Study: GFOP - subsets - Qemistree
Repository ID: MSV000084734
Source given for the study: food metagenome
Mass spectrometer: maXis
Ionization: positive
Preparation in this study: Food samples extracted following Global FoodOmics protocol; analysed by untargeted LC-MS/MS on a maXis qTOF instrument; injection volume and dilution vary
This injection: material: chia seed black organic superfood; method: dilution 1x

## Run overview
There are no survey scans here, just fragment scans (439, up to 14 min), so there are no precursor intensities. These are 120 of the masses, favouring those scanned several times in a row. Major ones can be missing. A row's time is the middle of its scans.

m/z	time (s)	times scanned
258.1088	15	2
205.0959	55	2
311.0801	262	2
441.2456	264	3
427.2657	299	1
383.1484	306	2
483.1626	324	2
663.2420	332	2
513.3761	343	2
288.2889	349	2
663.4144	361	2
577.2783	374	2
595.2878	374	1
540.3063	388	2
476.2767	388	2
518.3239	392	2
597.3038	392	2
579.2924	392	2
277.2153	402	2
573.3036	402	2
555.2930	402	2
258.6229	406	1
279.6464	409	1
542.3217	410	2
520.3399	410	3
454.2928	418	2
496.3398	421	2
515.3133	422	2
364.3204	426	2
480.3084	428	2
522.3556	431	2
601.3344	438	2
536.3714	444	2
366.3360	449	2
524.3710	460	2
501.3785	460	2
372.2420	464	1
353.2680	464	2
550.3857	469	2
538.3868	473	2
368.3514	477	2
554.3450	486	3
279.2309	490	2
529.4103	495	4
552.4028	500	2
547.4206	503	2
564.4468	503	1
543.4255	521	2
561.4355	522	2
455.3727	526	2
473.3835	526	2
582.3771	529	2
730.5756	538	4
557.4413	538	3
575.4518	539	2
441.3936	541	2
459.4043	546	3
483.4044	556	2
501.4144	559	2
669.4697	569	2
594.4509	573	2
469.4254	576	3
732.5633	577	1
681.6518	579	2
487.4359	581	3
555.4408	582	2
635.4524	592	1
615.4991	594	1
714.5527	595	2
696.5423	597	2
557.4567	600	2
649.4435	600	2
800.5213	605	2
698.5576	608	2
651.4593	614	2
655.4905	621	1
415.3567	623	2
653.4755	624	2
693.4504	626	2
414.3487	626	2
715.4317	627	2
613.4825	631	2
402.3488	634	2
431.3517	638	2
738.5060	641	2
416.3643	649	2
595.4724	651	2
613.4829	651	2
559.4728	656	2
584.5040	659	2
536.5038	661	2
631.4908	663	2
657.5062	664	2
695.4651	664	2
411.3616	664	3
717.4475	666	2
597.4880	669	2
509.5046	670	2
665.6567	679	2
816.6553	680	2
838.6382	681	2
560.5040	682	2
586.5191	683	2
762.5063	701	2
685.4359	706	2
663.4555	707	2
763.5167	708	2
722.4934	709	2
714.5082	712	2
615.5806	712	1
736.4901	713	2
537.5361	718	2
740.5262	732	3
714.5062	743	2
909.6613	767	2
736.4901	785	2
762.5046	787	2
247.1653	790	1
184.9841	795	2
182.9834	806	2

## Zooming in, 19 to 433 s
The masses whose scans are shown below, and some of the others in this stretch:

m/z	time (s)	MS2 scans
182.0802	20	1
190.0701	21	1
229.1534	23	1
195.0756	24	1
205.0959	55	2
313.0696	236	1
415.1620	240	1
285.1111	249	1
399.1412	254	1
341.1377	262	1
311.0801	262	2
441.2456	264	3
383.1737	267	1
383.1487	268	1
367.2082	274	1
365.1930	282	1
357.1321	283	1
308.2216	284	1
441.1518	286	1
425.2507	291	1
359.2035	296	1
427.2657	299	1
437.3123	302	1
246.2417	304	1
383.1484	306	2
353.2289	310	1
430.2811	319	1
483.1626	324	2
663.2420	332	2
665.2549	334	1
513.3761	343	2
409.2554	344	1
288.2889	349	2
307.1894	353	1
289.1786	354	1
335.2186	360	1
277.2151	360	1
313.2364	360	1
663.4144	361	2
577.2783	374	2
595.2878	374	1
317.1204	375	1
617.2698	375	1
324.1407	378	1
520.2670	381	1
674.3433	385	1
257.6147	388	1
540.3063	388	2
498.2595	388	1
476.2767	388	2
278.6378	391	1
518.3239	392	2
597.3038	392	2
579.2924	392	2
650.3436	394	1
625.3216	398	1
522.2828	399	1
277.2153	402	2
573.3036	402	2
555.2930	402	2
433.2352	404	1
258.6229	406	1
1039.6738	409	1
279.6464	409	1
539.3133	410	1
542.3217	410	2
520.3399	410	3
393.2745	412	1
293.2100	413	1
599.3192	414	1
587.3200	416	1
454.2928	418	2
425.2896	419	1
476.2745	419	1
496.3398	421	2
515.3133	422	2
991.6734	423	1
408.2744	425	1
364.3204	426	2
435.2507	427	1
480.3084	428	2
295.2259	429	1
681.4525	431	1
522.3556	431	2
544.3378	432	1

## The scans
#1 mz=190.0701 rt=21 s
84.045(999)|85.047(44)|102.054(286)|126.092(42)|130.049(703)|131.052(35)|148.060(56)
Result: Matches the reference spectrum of N-acetyl-dl-glutamic acid. Formula C7H11NO5, ion [M+H]+, structure CC(=O)NC(CCC(=O)O)C(=O)O. A positional isomer or stereoisomer could give the same spectrum. Belongs to Carboxylic acids and derivatives.
Assigned peaks: 148.060 = C5H10NO4+ (C2H2O lost); 130.049 = C5H8NO3+ from *CC(NC(C)=O)C(=O)O; 102.054 = C4H8NO2+ (C3H4O3 lost); 84.045 = C4H6NO+

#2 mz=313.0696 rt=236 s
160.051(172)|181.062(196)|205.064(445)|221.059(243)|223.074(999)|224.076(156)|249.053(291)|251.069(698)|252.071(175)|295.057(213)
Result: Ion C17H13O6+, likely [M+H]+ of C17H12O6; structure open. Estimated probability 0.99. Likely class: Naphthalenes.
Assigned peaks: 295.057 = C17H11O5+ (H2O lost); 251.069 = C16H11O3+ (CH2O3 lost); 249.053 = C16H9O3+ (CH2O2 + H2O lost); 223.074 = C15H11O2+ (C2H2O4 lost); 221.059 = C15H9O2+ (C2H4O4 lost); 205.064 = C15H9O+; 160.051 = C10H8O2+•

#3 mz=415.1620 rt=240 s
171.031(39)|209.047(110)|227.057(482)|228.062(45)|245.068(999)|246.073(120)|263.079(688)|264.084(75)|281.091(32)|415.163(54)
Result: Tentative composition C19H27O10+. A better scan would help confirm this. Much of the strong signal is not assigned to this ion.

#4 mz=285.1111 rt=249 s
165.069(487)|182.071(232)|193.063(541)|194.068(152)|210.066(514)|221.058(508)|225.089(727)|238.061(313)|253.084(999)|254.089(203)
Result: The ion is C17H17O4+. Estimated probability 1.00.
Assigned peaks: 253.084 = C16H13O3+ (CH4O lost); 238.061 = C15H10O3+•; 225.089 = C15H13O2+ (C2H4O2 lost); 221.058 = C15H9O2+; 210.066 = C14H10O2+•; 193.063 = C14H9O+ (C3H8O3 lost); 182.071 = C13H10O+•; 165.069 = C13H9+

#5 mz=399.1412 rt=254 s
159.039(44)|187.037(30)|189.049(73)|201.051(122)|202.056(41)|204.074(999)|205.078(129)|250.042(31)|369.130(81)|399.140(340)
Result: Ion C20H24NaO7+, likely [M+Na]+ of C20H24O7; structure open. Estimated probability 0.98.
Ranked candidates for C20H24O7 [M+Na]+: COc1cc(C(=O)C(CO)Oc2ccc(CCCO)cc2OC)ccc1O (in silico), p=0.21; other, p=0.79
Assigned peaks: 399.140 = precursor; 369.130 = C19H22NaO6+ (CH2O lost); 204.074 = C10H13NaO3+•; 201.051 = C10H10NaO3+

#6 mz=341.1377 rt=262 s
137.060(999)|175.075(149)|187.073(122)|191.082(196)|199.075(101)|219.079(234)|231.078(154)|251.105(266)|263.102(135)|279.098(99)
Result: The ion is C20H21O5+. Estimated probability 1.00.
Ranked candidates for C20H22O6 [M+H-H2O]+: Dehydrodiconiferyl alcohol, COc1cc(C2Oc3c(OC)cc(C=CCO)cc3C2CO)ccc1O, p=0.08; COc1cc(C2Oc3cc(C=CCO)cc(OC)c3C2CO)ccc1O, p=0.03; other, p=0.89
Assigned peaks: 251.105 = C17H15O2+ (C3H6O3 lost); 231.078 = C17H11O+; 219.079 = C16H11O+; 199.075 = C13H11O2+; 187.073 = C12H11O2+; 175.075 = C11H11O2+; 137.060 = C8H9O2+

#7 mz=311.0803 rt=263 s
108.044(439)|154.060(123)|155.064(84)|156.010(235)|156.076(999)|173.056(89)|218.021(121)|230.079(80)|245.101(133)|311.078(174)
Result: [M+H]+ of C12H14N4O4S, probably Sulfadimethoxine, COc1cc(NS(=O)(=O)c2ccc(N)cc2)nc(OC)n1. Estimated probability 0.76. Likely class: Benzene and substituted derivatives.
Ranked candidates for C12H14N4O4S [M+H]+: Sulfadimethoxine, COc1cc(NS(=O)(=O)c2ccc(N)cc2)nc(OC)n1, p=0.76; sulphamoprine, COc1cc(OC)nc(NS(=O)(=O)c2ccc(N)cc2)n1, p=0.09; Sulfadoxine, COc1ncnc(NS(=O)(=O)c2ccc(N)cc2)c1OC, p=0.05; other, p=0.10
Assigned peaks: 311.078 = precursor; 245.101 = C12H13N4O2+ (H2O2S lost); 218.021 = C6H8N3O4S+ from *S(=O)(=O)Nc1cc(OC)nc(OC)n1; 156.076 = C6H10N3O2+ from *Nc1cc(OC)nc(OC)n1; 156.010 = C6H6NO2S+ from *S(=O)(=O)c1ccc(N)cc1; 154.060 = C6H8N3O2+ from *Nc1cc(OC)nc(OC)n1; 108.044 = C6H6NO+

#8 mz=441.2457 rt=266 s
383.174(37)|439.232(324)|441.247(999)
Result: The ion is C21H38NaO8+. A better scan would help confirm this.

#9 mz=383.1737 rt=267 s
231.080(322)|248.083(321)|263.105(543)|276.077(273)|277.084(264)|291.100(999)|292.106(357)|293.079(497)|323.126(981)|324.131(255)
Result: Formula candidates: C20H23N4O4+ 0.09.

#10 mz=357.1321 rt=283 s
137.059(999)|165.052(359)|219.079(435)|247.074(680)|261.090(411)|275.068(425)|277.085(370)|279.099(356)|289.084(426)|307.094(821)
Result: The ion is C20H21O6+. Estimated probability 1.00.
Assigned peaks: 307.094 = C19H15O4+; 289.084 = C19H13O3+; 279.099 = C18H15O3+ (C2H6O3 lost); 277.085 = C18H13O3+; 275.068 = C18H11O3+; 261.090 = C18H13O2+; 247.074 = C17H11O2+; 219.079 = C16H11O+; 137.059 = C8H9O2+

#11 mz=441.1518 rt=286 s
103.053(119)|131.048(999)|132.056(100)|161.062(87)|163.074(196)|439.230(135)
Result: Ion C22H26NaO8+, likely [M+Na]+ of C22H26O8; structure open. Estimated probability 0.80.
Assigned peaks: 163.074 = C10H11O2+; 131.048 = C9H7O+; 103.053 = C8H7+

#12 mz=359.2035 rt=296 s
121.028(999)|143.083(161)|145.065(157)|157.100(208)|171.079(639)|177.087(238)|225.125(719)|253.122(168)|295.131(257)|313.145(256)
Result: Fragments with one fitting formula: 157.100 C12H13+. Formula candidates: C16H32NaO7+ 0.13.

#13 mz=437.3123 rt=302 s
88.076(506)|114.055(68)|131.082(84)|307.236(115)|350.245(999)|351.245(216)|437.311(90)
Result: Ion C23H41N4O4+, likely [M+H]+ of C23H40N4O4; structure open. Estimated probability 0.98. Likely class: Oxazinanes.
Ranked candidates for C23H40N4O4 [M+H]+: O=C(NC1CCC(CC2CCC(NC(=O)N3CCOCC3)CC2)CC1)N1CCOCC1 (in silico), p=0.22; other, p=0.78
Assigned peaks: 437.311 = precursor; 307.236 = C18H31N2O2+; 131.082 = C5H11N2O2+; 114.055 = C5H8NO2+; 88.076 = C4H10NO+

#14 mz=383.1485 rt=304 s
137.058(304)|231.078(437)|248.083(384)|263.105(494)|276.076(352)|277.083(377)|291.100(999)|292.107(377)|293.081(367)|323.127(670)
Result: Ion C22H23O6+, likely [M+H]+ of C22H22O6; structure open. Estimated probability 0.78.
Ranked candidates: COc1cc(-c2c(C)c(COC(C)=O)cc3cc(OC)c(O)cc23)ccc1O as [M+H]+ (in silico), p=0.07; COc1cc(C2Oc3c(OC)cc(C=CCO)cc3C2COC(C)=O)ccc1O as [M+H-H2O]+ (in silico), p=0.03; other, p=0.90
Assigned peaks: 323.127 = C20H19O4+ (C2H4O2 lost); 293.081 = C18H13O4+ (C4H10O2 lost); 292.107 = C19H16O3+•; 291.100 = C19H15O3+ (C3H8O3 lost); 277.083 = C18H13O3+; 276.076 = C18H12O3+•; 263.105 = C18H15O2+; 248.083 = C17H12O2+•; 231.078 = C17H11O+; 137.058 = C8H9O2+

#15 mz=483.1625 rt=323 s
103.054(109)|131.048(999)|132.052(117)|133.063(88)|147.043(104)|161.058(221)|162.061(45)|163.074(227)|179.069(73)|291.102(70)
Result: Ion C24H28NaO9+, likely [M+Na]+ of C24H28O9; structure open. Estimated probability 0.97. Likely class: Phenols.
Ranked candidates for C24H28O9 [M+Na]+: COc1cc(C(O)C(COC(C)=O)Oc2ccc(C=CCOC(C)=O)cc2OC)ccc1O, p=0.50; COc1cc(C(O)C(COC(C)=O)Oc2ccc(C=CCOC(C)=O)cc2)cc(OC)c1O, p=0.04; other, p=0.46
Assigned peaks: 179.069 = C10H11O3+; 163.074 = C10H11O2+; 161.058 = C10H9O2+; 147.043 = C9H7O2+; 133.063 = C9H9O+; 131.048 = C9H7O+; 103.054 = C8H7+

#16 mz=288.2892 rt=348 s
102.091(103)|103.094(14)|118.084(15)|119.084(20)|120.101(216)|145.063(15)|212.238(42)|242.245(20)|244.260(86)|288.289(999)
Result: Tentatively dodecyl-bis(2-hydroxyethyl)-methylazanium, CCCCCCCCCCCC[N+](C)(CCO)CCO or a related isomer (C17H38NO2, [M]+). Estimated probability 0.54. Likely class: Organonitrogen compounds.
Assigned peaks: 288.289 = precursor; 120.101 = C5H14NO2+; 102.091 = C5H12NO+

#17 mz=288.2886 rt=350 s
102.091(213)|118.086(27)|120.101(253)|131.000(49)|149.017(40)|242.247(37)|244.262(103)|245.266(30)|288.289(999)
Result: Tentatively dodecyl-bis(2-hydroxyethyl)-methylazanium, CCCCCCCCCCCC[N+](C)(CCO)CCO or a related isomer (C17H38NO2, [M]+). Estimated probability 0.53. Likely class: Organonitrogen compounds.
Assigned peaks: 288.289 = precursor; 244.262 = C15H34NO+ (C2H4O lost); 242.247 = C15H32NO+ (C2H6O lost); 120.101 = C5H14NO2+; 118.086 = C5H12NO2+; 102.091 = C5H12NO+

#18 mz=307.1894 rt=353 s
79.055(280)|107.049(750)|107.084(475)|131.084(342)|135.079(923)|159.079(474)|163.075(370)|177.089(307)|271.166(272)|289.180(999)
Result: A weak lead: FA 18:5;O2, C18H26O4, [M+H]+. Estimated probability 0.65.
Assigned peaks: 289.180 = C18H25O3+ (H2O lost); 271.166 = C18H23O2+ (2 H2O lost); 177.089 = C11H13O2+; 163.075 = C10H11O2+; 159.079 = C11H11O+; 135.079 = C9H11O+; 131.084 = C10H11+; 107.084 = C8H11+; 107.049 = C7H7O+; 79.055 = C6H7+

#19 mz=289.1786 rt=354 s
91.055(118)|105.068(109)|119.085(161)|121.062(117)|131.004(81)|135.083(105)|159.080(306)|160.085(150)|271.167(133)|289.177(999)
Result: Elutes with scan 18, and together they fit one molecule, C18H26O4, as [M+H]+ there and [M+H-H2O]+ here. The ion is then C18H25O3+.
Assigned peaks: 289.177 = precursor; 271.167 = C18H23O2+ (H2O lost); 159.080 = C11H11O+; 119.085 = C9H11+; 105.068 = C8H9+; 91.055 = C7H7+

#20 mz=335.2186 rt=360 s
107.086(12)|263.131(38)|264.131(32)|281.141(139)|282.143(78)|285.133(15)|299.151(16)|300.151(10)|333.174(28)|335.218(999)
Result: The ion is C18H32NaO4+. This ion alone may not settle the call.

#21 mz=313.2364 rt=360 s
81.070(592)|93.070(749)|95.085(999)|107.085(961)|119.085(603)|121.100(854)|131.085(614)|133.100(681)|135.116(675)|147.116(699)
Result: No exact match. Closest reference: 11-deoxy Prostaglandin F1-beta, CCCCCC(O)C=CC1CCC(O)C1CCCCCCC(=O)O ([M+H]+ 341.2686), shifted by -28.0313 (-C2H4). Ion C18H33O4+, neutral C18H32O4. The formula is firmer than the structure.
Assigned peaks: 147.116 = C11H15+; 135.116 = C10H15+; 133.100 = C10H13+; 131.085 = C10H11+; 121.100 = C9H13+; 119.085 = C9H11+; 107.085 = C8H11+; 95.085 = C7H11+; 93.070 = C7H9+; 81.070 = C6H9+

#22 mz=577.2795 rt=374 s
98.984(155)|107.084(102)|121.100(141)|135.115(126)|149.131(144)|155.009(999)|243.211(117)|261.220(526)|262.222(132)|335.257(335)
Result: Tentative composition C27H46O11P+. Estimated probability 0.78.
Assigned peaks: 335.257 = C21H35O3+; 261.220 = C18H29O+; 243.211 = C18H27+; 155.009 = C3H8O5P+; 149.131 = C11H17+; 135.115 = C10H15+; 121.100 = C9H13+; 107.084 = C8H11+; 98.984 = H4O4P+

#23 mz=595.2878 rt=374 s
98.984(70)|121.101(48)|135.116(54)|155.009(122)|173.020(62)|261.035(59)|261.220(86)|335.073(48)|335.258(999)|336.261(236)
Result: Probably LPI 18:3, C27H47O12P, as [M+H]+. Estimated probability 0.78.
Assigned peaks: 335.258 = C21H35O3+; 335.073 = C9H20O11P+; 261.220 = C18H29O+; 261.035 = C6H14O9P+; 173.020 = C3H10O6P+; 155.009 = C3H8O5P+; 135.116 = C10H15+; 121.101 = C9H13+; 98.984 = H4O4P+

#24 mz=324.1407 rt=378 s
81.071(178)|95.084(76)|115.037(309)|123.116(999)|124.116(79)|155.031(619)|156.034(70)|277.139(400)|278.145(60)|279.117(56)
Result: Ion C14H23NNaO6+, likely [M+Na]+ of C14H23NO6; structure open. Estimated probability 0.97. Likely class: Fatty Acyls.
Assigned peaks: 155.031 = C5H8NaO4+; 123.116 = C9H15+; 115.037 = C5H7O3+; 95.084 = C7H11+; 81.071 = C6H9+

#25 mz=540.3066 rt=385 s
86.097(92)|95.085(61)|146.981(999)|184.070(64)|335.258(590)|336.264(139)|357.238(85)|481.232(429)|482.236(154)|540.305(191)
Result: Ion C26H48NNaO7P+, likely [M+Na]+ of C26H48NO7P; structure open. Estimated probability 0.97. Likely class: Glycerophospholipids.
Assigned peaks: 540.305 = precursor; 481.232 = C23H39NaO7P+ (C3H9N lost); 335.258 = C21H35O3+; 146.981 = C2H5NaO4P+; 95.085 = C7H11+; 86.097 = C5H12N+

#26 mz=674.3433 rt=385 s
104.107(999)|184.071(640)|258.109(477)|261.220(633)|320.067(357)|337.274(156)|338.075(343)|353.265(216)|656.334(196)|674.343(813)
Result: Fragments with one fitting formula: 104.107 C5H14NO+. Often a marker: 104.107 (choline); isomers are possible. Formula candidates: C38H48N3O8+ 0.10.

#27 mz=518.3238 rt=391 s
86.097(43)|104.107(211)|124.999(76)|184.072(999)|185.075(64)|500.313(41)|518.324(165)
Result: Comes out with scan 25, and together they fit one molecule, C26H48NO7P, as [M+Na]+ there and [M+H]+ here. LPC 18:3, C26H48NO7P, [M+H]+; lysophosphatidylcholine by its class-specific fragments.
Assigned peaks: 518.324 = precursor; 500.313 = C26H47NO6P+ (H2O lost); 184.072 = C5H15NO4P+; 124.999 = C2H6O4P+; 104.107 = C5H14NO+; 86.097 = C5H12N+

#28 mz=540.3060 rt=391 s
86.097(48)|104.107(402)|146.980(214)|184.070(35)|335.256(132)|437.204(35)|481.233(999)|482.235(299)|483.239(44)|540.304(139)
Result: Appears at about the same time as scan 27, and together they fit one molecule, C26H48NO7P, as [M+H]+ there and [M+Na]+ here. So this ion is probably C26H48NNaO7P+.
Assigned peaks: 540.304 = precursor; 481.233 = C23H39NaO7P+ (C3H9N lost); 146.980 = C2H5NaO4P+; 104.107 = C5H14NO+; 86.097 = C5H12N+

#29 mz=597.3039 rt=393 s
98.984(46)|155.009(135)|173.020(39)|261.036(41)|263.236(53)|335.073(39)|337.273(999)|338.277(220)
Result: A weak lead: LPI 18:2, C27H49O12P, [M+H]+. Estimated probability 0.67.
Assigned peaks: 337.273 = C21H37O3+; 263.236 = C18H31O+; 261.036 = C6H14O9P+; 155.009 = C3H8O5P+; 98.984 = H4O4P+

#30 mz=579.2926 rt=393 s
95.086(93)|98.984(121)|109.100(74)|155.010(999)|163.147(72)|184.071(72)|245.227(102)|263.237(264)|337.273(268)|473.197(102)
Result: Appears at about the same time as scan 29, and together they fit one molecule, C27H49O12P, as [M+H]+ there and [M+H-H2O]+ here. That would make the ion C27H48O11P+.
Assigned peaks: 337.273 = C21H37O3+; 263.237 = C18H31O+; 163.147 = C12H19+; 155.010 = C3H8O5P+; 109.100 = C8H13+; 98.984 = H4O4P+; 95.086 = C7H11+

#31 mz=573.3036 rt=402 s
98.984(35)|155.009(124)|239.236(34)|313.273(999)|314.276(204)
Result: Probably LPI 16:0, C25H49O12P, as [M+H]+. Estimated probability 0.90.
Assigned peaks: 313.273 = C19H37O3+; 155.009 = C3H8O5P+

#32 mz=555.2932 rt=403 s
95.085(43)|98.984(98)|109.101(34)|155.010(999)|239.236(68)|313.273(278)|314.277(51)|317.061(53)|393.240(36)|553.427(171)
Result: Probably LPI 16:0, C25H49O12P, as [M+H-H2O]+. Estimated probability 0.74.
Assigned peaks: 317.061 = C9H18O10P+; 313.273 = C19H37O3+; 239.236 = C16H31O+; 155.010 = C3H8O5P+; 98.984 = H4O4P+; 95.085 = C7H11+

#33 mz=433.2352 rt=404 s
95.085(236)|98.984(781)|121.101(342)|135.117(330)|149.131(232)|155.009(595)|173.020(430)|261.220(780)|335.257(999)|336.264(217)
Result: A weak lead: LPA 18:3, C21H37O7P, [M+H]+. Estimated probability 0.51.
Assigned peaks: 336.264 = C21H36O3+•; 335.257 = C21H35O3+ (H3PO4 lost); 261.220 = C18H29O+; 173.020 = C3H10O6P+; 155.009 = C3H8O5P+; 149.131 = C11H17+; 135.117 = C10H15+; 121.101 = C9H13+; 98.984 = H4O4P+; 95.085 = C7H11+

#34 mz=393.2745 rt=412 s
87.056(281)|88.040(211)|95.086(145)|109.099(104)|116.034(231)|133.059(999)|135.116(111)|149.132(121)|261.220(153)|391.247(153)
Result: Ion C22H37N2O4+, likely [M+H]+ of C22H36N2O4; structure open. Estimated probability 0.98. Likely class: Carboxylic acids and derivatives.
Assigned peaks: 261.220 = C18H29O+; 149.132 = C11H17+; 135.116 = C10H15+; 133.059 = C4H9N2O3+; 116.034 = C4H6NO3+; 88.040 = C3H6NO2+

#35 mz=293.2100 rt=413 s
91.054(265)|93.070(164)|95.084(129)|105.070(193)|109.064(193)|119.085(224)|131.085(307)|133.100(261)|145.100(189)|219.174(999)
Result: The ion is C18H29O3+. Estimated probability 1.00.
Assigned peaks: 219.174 = C15H23O+ (C3H6O2 lost); 145.100 = C11H13+; 133.100 = C10H13+; 131.085 = C10H11+; 119.085 = C9H11+; 109.064 = C7H9O+; 105.070 = C8H9+; 95.084 = C7H11+; 93.070 = C7H9+; 91.054 = C7H7+

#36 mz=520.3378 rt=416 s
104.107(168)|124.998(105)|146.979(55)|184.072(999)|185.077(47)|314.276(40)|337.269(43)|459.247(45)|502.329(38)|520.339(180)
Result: Ion C26H51NO7P+, likely [M+H]+ of C26H50NO7P; structure open. Estimated probability 0.97. Likely class: Glycerophospholipids.
Assigned peaks: 520.339 = precursor; 184.072 = C5H15NO4P+; 124.998 = C2H6O4P+; 104.107 = C5H14NO+

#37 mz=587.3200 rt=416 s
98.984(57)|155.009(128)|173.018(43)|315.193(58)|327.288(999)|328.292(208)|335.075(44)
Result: A weak lead: LPI 17:0, C26H51O12P, [M+H]+. Estimated probability 0.60.
Assigned peaks: 327.288 = C20H39O3+; 155.009 = C3H8O5P+; 98.984 = H4O4P+

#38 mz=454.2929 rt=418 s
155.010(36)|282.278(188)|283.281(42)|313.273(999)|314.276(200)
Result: Fragments are those of a lysophosphatidylethanolamine. Mass fits LPE 16:0, C21H44NO7P, as [M+H]+. The spectrum gives chain length, not branching or attachment site.
Assigned peaks: 313.273 = C19H37O3+; 282.278 = C18H36NO+

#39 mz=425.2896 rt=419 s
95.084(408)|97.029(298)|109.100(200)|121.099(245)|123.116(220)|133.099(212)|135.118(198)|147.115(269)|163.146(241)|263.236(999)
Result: The ion is C24H41O6+. Estimated probability 0.99.
Assigned peaks: 263.236 = C18H31O+; 147.115 = C11H15+; 133.099 = C10H13+; 123.116 = C9H15+; 121.099 = C9H13+; 109.100 = C8H13+; 97.029 = C5H5O2+; 95.084 = C7H11+

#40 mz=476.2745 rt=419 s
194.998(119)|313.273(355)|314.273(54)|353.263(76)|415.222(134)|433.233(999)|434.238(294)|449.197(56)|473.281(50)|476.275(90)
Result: Comes out with scan 38, and the two masses fit one molecule, C21H44NO7P, as [M+H]+ there and [M+Na]+ here. C21H44NO7P, seen as [M+Na]+: LPE 16:0. (lysophosphatidylethanolamine).
Assigned peaks: 476.275 = precursor; 433.233 = C19H39NaO7P+ (C2H5N lost); 415.222 = C19H37NaO6P+ (C2H7NO lost); 353.263 = C19H38NaO4+; 313.273 = C19H37O3+

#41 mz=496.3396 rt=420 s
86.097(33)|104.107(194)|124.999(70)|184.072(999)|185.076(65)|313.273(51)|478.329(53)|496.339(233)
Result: LPC 16:0, C24H50NO7P, [M+H]+; lysophosphatidylcholine by its class-specific fragments. The spectrum gives chain length, not branching or attachment site.
Assigned peaks: 496.339 = precursor; 478.329 = C24H49NO6P+ (H2O lost); 313.273 = C19H37O3+; 184.072 = C5H15NO4P+; 124.999 = C2H6O4P+; 104.107 = C5H14NO+

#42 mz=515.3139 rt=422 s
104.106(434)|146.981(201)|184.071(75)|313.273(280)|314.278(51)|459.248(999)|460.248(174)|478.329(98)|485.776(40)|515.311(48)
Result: Neutral losses: C4H8 to 459.248. Fragments with one fitting formula: 104.106 C5H14NO+. Often a marker: 104.106 (choline); isomers are possible.

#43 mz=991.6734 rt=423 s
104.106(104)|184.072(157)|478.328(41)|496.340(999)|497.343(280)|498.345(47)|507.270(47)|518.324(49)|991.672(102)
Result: Appears at about the same time as scan 41, and together they fit one molecule, C24H50NO7P, as [M+H]+ there and [2M+H]+ here. So this ion is probably C48H101N2O14P2+.
Assigned peaks: 991.672 = precursor; 184.072 = C5H15NO4P+; 104.106 = C5H14NO+

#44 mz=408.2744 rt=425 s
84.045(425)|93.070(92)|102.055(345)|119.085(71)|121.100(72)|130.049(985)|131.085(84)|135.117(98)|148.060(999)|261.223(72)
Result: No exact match. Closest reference: FA 20:3 amide of glutamic acid ([M+H]+ 436.3057), shifted by -28.0313 (-C2H4). So [M+H]+ of C23H37NO5. Probably C2H4 fewer (chain two carbons shorter); the site is not known.
Assigned peaks: 148.060 = C5H10NO4+; 135.117 = C10H15+; 131.085 = C10H11+; 130.049 = C5H8NO3+; 121.100 = C9H13+; 119.085 = C9H11+; 102.055 = C4H8NO2+; 93.070 = C7H9+; 84.045 = C4H6NO+

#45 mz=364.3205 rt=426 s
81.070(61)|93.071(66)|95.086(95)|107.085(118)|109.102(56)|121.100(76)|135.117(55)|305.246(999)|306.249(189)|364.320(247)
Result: Ion C23H42NO2+, likely [M]+ of C23H42NO2; structure open. Estimated probability 0.96. Likely class: Organonitrogen compounds.
Assigned peaks: 364.320 = precursor; 305.246 = C20H33O2+ (C3H9N lost); 121.100 = C9H13+; 109.102 = C8H13+; 107.085 = C8H11+; 95.086 = C7H11+; 81.070 = C6H9+

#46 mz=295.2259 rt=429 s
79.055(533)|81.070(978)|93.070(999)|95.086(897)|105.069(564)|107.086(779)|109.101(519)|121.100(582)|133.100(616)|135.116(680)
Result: Tentative composition C18H31O3+. Estimated probability 0.80.
Assigned peaks: 135.116 = C10H15+; 133.100 = C10H13+; 121.100 = C9H13+; 109.101 = C8H13+; 105.069 = C8H9+; 95.086 = C7H11+; 93.070 = C7H9+; 81.070 = C6H9+

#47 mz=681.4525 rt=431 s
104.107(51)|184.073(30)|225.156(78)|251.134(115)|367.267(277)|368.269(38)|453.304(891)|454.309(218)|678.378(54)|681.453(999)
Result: Tentative composition C32H62N6NaO8+. Estimated probability 0.58.
Assigned peaks: 681.453 = precursor; 104.107 = C5H14NO+

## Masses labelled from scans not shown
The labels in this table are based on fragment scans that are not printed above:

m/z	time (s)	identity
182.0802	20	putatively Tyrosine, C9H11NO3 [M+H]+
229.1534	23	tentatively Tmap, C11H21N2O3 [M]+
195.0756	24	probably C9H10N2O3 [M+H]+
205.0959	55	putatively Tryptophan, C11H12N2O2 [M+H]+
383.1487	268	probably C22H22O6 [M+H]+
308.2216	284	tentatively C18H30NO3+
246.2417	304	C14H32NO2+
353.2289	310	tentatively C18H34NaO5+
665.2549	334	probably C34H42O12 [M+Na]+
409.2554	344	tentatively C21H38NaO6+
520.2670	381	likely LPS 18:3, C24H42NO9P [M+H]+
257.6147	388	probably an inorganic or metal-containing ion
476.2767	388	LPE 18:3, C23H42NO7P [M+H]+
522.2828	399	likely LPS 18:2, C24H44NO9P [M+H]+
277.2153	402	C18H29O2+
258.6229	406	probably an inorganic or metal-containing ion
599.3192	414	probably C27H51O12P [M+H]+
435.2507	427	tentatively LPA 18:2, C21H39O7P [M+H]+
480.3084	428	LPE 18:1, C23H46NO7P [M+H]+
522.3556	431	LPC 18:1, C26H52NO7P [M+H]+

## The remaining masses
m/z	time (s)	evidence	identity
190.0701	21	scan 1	putatively N-acetyl-dl-glutamic acid, C7H11NO5 [M+H]+
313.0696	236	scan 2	probably C17H12O6 [M+H]+
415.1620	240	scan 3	tentatively C19H27O10+ (the spectrum may be mixed)
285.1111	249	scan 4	C17H17O4+
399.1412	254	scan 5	probably C20H24O7 [M+Na]+
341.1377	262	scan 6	C20H21O5+
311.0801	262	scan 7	likely Sulfadimethoxine, C12H14N4O4S [M+H]+, often an added standard
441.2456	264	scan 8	probably C21H38NaO8+
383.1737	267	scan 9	unknown
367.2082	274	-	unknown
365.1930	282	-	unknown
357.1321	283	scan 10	C20H21O6+
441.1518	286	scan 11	probably C22H26O8 [M+Na]+
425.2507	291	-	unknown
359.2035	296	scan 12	unknown
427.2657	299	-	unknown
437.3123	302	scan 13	probably C23H40N4O4 [M+H]+
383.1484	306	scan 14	probably C22H22O6 [M+H]+
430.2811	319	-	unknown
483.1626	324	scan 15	probably C24H28O9 [M+Na]+
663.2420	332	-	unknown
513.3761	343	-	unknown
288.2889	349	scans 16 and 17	tentatively dodecyl-bis(2-hydroxyethyl)-methylazanium or an isomer, C17H38NO2 [M]+, usually a lab contaminant
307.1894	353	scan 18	tentatively FA 18:5;O2, C18H26O4 [M+H]+
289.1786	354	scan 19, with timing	probably [M+H-H2O]+ of the molecule that gives 307.1894 (tentatively FA 18:5;O2)
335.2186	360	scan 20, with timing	probably [M+Na]+ of the molecule that gives 313.2364 (C18H32O4)
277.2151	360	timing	probably [M+H-2H2O]+ of the molecule that gives 313.2364 (C18H32O4)
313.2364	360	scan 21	probably C18H32O4 [M+H]+
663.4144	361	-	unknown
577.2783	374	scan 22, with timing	probably [M+H-H2O]+ of the molecule that gives 595.2878 (likely LPI 18:3)
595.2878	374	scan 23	likely LPI 18:3, C27H47O12P [M+H]+
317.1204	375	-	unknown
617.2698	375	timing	probably [M+Na]+ of the molecule that gives 595.2878 (likely LPI 18:3)
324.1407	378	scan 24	probably C14H23NO6 [M+Na]+
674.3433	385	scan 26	unknown
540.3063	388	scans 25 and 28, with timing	probably [M+Na]+ of the molecule that gives 518.3239 (LPC 18:3)
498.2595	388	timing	probably [M+Na]+ of the molecule that gives 476.2767 (LPE 18:3)
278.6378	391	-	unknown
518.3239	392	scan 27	LPC 18:3, C26H48NO7P [M+H]+
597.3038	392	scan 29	tentatively LPI 18:2, C27H49O12P [M+H]+
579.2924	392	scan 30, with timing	probably [M+H-H2O]+ of the molecule that gives 597.3038 (tentatively LPI 18:2)
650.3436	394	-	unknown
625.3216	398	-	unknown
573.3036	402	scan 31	likely LPI 16:0, C25H49O12P [M+H]+
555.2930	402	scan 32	likely LPI 16:0, C25H49O12P [M+H-H2O]+
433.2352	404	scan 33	tentatively LPA 18:3, C21H37O7P [M+H]+
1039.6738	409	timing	probably [2M+H]+ of the molecule that gives 520.3399 (C26H50NO7P)
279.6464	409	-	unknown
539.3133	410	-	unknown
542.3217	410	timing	probably [M+Na]+ of the molecule that gives 520.3399 (C26H50NO7P)
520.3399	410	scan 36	probably C26H50NO7P [M+H]+
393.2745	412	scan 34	probably C22H36N2O4 [M+H]+
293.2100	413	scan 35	C18H29O3+
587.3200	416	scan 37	tentatively LPI 17:0, C26H51O12P [M+H]+
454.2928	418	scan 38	LPE 16:0, C21H44NO7P [M+H]+
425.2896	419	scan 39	C24H41O6+
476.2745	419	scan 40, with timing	probably [M+Na]+ of the molecule that gives 454.2928 (LPE 16:0)
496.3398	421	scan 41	LPC 16:0, C24H50NO7P [M+H]+
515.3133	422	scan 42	unknown
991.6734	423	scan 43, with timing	probably [2M+H]+ of the molecule that gives 496.3398 (LPC 16:0)
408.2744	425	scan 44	probably C23H37NO5 [M+H]+
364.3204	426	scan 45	probably C23H42NO2 [M]+
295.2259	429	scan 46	tentatively C18H31O3+
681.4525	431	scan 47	tentatively C32H62N6NaO8+
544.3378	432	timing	probably [M+Na]+ of the molecule that gives 522.3556 (LPC 18:1)

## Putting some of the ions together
- At 353 s, 2 masses probably come from one molecule, tentatively FA 18:5;O2 (C18H26O4): 307.1894 [M+H]+ and 289.1786 [M+H-H2O]+.
- At 360 s, 3 masses probably come from one molecule, C18H32O4: 313.2364 [M+H]+, 335.2186 [M+Na]+ and 277.2151 [M+H-2H2O]+.
- At 374 s, 3 masses probably come from one molecule, likely LPI 18:3 (C27H47O12P): 595.2878 [M+H]+, 617.2698 [M+Na]+ and 577.2783 [M+H-H2O]+.
- At 388 s, 2 masses probably come from one molecule, LPE 18:3 (C23H42NO7P): 476.2767 [M+H]+ and 498.2595 [M+Na]+.
- At 392 s, 2 masses probably come from one molecule, LPC 18:3 (C26H48NO7P): 518.3239 [M+H]+ and 540.3063 [M+Na]+.
- At 392 s, 2 masses probably come from one molecule, tentatively LPI 18:2 (C27H49O12P): 597.3038 [M+H]+ and 579.2924 [M+H-H2O]+.
- At 410 s, 3 masses probably come from one molecule, C26H50NO7P: 520.3399 [M+H]+, 542.3217 [M+Na]+ and 1039.6738 [2M+H]+.
- At 418 s, 2 masses probably come from one molecule, LPE 16:0 (C21H44NO7P): 454.2928 [M+H]+ and 476.2745 [M+Na]+.
- At 421 s, 2 masses probably come from one molecule, LPC 16:0 (C24H50NO7P): 496.3398 [M+H]+ and 991.6734 [2M+H]+.
- At 431 s, 2 masses probably come from one molecule, LPC 18:1 (C26H52NO7P): 522.3556 [M+H]+ and 544.3378 [M+Na]+.